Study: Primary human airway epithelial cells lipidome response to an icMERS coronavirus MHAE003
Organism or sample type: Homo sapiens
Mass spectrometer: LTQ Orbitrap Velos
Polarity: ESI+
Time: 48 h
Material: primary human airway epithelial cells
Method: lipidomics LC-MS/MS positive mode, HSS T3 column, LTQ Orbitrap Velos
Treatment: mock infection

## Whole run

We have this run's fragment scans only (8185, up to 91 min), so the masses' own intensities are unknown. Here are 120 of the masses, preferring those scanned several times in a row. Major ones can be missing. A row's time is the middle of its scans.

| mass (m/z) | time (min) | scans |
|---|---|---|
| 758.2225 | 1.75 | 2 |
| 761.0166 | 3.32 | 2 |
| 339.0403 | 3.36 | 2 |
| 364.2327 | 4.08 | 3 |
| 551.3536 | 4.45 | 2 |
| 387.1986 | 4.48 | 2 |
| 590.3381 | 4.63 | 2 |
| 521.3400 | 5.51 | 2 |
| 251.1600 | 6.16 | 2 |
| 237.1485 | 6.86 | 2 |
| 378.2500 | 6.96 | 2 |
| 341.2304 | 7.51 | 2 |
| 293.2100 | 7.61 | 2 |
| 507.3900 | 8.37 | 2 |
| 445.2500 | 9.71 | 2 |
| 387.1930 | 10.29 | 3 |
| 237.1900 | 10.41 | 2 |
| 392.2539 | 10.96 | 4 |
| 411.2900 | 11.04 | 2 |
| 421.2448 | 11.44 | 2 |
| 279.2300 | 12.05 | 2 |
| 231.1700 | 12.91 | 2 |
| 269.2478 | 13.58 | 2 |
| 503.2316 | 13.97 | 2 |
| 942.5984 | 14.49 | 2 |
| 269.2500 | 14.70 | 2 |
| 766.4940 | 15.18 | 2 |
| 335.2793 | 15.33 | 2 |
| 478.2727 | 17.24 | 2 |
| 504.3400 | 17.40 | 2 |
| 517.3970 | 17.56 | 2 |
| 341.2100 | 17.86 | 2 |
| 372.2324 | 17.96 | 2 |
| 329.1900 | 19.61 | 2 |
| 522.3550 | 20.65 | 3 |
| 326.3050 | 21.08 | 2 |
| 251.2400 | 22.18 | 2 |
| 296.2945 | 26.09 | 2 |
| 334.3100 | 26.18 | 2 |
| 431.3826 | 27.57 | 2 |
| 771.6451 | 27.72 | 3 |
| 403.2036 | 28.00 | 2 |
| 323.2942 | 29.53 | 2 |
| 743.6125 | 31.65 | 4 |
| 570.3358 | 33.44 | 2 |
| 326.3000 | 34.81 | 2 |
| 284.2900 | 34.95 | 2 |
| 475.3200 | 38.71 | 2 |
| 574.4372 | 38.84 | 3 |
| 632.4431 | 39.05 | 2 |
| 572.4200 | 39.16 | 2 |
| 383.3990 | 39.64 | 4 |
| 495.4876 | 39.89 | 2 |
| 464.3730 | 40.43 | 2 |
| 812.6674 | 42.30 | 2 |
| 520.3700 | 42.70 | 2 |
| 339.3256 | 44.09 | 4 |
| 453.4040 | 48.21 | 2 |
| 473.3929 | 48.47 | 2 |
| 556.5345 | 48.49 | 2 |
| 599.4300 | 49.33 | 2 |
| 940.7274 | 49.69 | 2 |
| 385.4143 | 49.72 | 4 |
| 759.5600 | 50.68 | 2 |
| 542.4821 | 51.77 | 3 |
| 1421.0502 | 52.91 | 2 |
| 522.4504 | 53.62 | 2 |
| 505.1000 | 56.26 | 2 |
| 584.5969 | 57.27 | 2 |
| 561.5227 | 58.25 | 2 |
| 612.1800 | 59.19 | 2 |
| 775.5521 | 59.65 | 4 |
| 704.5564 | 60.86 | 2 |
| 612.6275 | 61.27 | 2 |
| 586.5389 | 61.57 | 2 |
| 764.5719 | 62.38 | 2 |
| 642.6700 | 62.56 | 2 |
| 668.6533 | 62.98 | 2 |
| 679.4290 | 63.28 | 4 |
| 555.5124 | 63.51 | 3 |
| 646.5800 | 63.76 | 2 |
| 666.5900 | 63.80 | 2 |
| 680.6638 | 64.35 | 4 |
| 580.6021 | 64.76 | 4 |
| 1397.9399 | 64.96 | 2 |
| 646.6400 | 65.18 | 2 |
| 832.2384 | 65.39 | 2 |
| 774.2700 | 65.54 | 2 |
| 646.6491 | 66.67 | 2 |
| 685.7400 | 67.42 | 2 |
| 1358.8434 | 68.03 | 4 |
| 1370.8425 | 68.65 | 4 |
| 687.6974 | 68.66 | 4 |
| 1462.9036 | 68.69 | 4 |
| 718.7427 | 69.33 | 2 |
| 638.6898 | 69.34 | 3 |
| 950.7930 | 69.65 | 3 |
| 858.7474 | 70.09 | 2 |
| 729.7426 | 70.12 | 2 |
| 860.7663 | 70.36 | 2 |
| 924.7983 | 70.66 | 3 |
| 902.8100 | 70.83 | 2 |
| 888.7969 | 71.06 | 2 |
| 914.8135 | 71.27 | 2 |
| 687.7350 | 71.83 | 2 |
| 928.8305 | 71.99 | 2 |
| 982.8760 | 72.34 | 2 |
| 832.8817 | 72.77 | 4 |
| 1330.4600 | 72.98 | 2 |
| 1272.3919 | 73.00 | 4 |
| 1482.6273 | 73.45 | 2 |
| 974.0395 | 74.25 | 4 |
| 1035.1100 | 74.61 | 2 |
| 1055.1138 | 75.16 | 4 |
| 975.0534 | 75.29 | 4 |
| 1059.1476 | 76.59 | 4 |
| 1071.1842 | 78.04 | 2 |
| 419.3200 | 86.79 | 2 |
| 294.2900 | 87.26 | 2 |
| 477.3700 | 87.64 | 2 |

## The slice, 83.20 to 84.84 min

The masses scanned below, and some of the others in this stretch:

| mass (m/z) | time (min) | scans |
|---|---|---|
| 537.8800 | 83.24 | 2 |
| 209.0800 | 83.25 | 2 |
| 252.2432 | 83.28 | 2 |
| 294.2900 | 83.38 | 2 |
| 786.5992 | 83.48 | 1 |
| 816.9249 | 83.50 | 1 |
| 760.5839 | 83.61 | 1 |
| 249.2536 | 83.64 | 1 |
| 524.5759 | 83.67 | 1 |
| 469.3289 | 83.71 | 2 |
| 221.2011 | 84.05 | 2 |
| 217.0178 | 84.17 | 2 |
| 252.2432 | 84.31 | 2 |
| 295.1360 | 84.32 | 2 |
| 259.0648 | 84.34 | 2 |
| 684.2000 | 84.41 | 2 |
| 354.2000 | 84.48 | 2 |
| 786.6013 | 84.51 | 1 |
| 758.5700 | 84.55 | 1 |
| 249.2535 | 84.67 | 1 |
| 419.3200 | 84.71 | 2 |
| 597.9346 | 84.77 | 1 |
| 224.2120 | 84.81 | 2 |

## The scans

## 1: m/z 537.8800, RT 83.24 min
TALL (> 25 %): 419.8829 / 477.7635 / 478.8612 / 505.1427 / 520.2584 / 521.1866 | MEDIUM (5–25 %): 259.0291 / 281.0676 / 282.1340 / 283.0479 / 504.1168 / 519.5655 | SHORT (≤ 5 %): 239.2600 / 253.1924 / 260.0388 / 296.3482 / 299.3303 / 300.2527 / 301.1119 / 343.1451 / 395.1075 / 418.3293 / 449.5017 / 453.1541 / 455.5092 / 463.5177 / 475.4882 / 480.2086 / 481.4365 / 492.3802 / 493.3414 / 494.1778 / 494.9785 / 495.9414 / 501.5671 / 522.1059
Reads as inorganic or metal-containing ion. A better scan would help confirm this. Estimated probability 0.78.

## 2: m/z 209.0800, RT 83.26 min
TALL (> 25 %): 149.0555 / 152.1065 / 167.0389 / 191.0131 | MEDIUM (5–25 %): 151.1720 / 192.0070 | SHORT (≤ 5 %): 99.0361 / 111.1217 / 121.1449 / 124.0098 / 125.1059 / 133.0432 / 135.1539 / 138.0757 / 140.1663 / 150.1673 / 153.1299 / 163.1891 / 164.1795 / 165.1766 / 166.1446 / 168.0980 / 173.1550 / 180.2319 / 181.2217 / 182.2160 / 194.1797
Tentative composition C11H13O4+. Some main peaks are unassigned, so the spectrum may be mixed.

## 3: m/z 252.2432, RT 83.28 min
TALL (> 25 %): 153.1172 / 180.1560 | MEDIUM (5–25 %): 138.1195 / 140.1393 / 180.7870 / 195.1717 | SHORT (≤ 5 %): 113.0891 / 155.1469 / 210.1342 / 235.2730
Ion formula C15H30N3+; adduct and structure open. A better scan would help confirm this. Some main peaks are unassigned, so the spectrum may be mixed.

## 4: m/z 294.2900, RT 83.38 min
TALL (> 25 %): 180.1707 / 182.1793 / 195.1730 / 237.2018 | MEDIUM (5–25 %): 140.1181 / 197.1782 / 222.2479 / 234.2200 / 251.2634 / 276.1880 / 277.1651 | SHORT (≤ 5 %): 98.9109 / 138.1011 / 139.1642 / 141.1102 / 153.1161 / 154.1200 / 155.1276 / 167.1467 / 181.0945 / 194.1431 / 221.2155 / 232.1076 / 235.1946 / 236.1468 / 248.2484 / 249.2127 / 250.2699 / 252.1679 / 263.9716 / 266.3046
Ion formula C18H36N3+; adduct and structure open. A better scan would help confirm this. Some main peaks are unassigned, so the spectrum may be mixed.

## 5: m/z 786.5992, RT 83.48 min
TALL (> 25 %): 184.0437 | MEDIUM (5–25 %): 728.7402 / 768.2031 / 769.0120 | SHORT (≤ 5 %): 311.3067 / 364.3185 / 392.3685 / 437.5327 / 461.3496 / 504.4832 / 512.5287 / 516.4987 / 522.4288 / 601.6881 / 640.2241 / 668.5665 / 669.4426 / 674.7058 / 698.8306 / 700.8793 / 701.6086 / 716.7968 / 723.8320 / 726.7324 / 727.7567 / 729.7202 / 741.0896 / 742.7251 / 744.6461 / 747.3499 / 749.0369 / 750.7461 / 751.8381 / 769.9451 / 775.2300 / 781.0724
Tentative composition C44H85NO8P+. Estimated probability 0.65. Likely class: Glycerophospholipids.

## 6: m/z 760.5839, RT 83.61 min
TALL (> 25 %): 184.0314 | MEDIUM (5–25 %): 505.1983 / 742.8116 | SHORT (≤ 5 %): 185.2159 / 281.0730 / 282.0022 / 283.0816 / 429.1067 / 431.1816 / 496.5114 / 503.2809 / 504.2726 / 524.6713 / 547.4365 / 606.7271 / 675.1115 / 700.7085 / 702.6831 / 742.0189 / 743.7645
Tentative composition C42H83NO8P+. A better scan would help confirm this. Estimated probability 0.84.

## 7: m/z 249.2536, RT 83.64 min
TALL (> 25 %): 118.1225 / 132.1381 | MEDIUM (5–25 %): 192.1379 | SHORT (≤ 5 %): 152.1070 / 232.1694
Low-mass fragments fit 132.1381 C7H18NO+, 118.1225 C6H16NO+. No formula scored well. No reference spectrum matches.

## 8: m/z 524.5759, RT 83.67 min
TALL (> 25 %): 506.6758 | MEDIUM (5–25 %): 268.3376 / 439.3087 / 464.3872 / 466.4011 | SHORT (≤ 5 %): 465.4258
Tentative composition C35H74NO+.

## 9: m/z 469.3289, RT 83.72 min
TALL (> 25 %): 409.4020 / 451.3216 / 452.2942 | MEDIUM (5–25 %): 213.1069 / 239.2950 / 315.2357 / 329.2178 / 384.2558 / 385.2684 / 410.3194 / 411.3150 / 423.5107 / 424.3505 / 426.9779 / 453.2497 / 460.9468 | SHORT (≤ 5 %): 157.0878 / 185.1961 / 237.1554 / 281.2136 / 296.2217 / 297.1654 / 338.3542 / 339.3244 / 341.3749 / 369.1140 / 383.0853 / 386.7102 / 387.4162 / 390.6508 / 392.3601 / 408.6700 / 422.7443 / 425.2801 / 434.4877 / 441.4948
Tentative composition C30H45O4+.

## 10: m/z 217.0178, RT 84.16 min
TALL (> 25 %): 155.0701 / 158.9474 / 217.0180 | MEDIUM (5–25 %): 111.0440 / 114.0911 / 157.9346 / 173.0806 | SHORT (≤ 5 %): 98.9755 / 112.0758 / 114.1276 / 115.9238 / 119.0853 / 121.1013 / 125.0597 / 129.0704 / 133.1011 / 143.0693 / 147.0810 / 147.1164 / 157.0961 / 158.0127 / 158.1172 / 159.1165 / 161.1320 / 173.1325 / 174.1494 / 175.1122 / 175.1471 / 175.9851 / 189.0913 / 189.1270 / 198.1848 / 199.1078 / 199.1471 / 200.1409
No formula scored well. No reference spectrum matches.

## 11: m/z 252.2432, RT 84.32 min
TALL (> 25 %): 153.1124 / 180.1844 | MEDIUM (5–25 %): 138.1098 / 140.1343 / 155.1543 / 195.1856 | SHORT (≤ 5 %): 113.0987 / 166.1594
Ion formula C15H30N3+; adduct and structure open. A better scan would help confirm this. Some main peaks are unassigned, so the spectrum may be mixed.

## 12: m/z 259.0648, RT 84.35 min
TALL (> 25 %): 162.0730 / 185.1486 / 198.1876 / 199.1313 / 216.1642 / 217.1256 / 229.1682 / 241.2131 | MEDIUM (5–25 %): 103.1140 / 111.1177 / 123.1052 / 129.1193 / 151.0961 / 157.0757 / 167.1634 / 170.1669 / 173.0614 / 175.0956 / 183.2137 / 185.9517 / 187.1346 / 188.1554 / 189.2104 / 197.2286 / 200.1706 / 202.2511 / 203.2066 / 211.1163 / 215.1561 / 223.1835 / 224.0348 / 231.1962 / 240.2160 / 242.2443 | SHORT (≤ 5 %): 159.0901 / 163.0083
Low-mass fragments fit 157.0757 C10H9N2+. No formula scored well. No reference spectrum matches.

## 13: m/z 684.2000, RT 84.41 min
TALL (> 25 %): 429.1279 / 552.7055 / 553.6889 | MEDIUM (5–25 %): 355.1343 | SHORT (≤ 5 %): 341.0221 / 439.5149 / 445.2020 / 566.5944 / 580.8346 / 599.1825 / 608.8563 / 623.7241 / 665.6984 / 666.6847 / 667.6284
Reads as siloxane background ion. A better scan would help confirm this. Estimated probability 0.93.

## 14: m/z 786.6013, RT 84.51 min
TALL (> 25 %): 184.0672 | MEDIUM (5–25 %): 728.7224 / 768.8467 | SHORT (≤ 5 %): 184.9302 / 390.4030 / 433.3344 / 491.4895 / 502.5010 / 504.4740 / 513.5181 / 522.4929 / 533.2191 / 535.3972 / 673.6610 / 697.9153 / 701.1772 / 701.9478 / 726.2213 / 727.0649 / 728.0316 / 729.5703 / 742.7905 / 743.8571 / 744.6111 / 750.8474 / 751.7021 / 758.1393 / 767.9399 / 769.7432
Tentative composition C44H85NO8P+. Some main peaks are unassigned, so the spectrum may be mixed.

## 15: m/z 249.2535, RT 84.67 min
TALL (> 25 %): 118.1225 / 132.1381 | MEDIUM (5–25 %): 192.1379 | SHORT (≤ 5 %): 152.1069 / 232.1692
Low-mass fragments fit 132.1381 C7H18NO+, 118.1225 C6H16NO+. No formula scored well. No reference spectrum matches.

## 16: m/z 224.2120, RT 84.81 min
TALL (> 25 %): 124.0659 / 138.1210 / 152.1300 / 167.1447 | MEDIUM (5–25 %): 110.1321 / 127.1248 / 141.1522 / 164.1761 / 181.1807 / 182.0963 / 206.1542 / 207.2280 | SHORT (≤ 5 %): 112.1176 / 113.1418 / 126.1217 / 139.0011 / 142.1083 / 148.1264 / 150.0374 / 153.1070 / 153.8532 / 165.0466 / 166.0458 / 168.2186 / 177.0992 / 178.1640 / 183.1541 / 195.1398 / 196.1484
Ion formula C13H26N3+; adduct and structure open. A better scan would help confirm this. Some main peaks are unassigned, so the spectrum may be mixed.

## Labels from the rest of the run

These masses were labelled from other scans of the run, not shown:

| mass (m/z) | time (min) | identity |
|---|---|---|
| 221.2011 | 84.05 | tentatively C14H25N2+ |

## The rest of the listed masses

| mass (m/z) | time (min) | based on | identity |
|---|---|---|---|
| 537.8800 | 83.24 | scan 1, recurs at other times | probably an inorganic or metal-containing ion (perhaps background, or a peak's tail) |
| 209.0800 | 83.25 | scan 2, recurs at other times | tentatively C11H13O4+ (the spectrum may be mixed) (perhaps background, or a peak's tail) |
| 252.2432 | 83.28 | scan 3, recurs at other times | probably C15H30N3+ (the spectrum may be mixed) (perhaps background, or a peak's tail) |
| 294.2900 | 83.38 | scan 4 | probably C18H36N3+ (the spectrum may be mixed) |
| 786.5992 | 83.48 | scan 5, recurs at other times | tentatively C44H85NO8P+ (perhaps background, or a peak's tail) |
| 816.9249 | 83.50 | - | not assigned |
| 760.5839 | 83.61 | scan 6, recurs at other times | tentatively C42H83NO8P+ (perhaps background, or a peak's tail) |
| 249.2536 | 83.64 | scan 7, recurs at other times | not assigned (perhaps background, or a peak's tail) |
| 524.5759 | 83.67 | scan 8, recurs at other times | tentatively C35H74NO+ (perhaps background, or a peak's tail) |
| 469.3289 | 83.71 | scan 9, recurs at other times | tentatively C30H45O4+ (perhaps background, or a peak's tail) |
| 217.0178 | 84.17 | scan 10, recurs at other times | not assigned (perhaps background, or a peak's tail) |
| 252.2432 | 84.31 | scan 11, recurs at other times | probably C15H30N3+ (the spectrum may be mixed) (perhaps background, or a peak's tail) |
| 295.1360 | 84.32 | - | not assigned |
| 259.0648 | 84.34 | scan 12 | not assigned |
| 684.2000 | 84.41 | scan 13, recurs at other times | probably a siloxane background ion (perhaps background, or a peak's tail) |
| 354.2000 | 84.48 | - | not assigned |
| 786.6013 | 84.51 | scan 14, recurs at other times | tentatively C44H85NO8P+ (the spectrum may be mixed) (perhaps background, or a peak's tail) |
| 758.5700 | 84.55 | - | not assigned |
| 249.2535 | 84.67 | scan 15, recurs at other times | not assigned (perhaps background, or a peak's tail) |
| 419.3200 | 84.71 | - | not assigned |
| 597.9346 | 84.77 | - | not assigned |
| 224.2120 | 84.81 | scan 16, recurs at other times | probably C13H26N3+ (the spectrum may be mixed) (perhaps background, or a peak's tail) |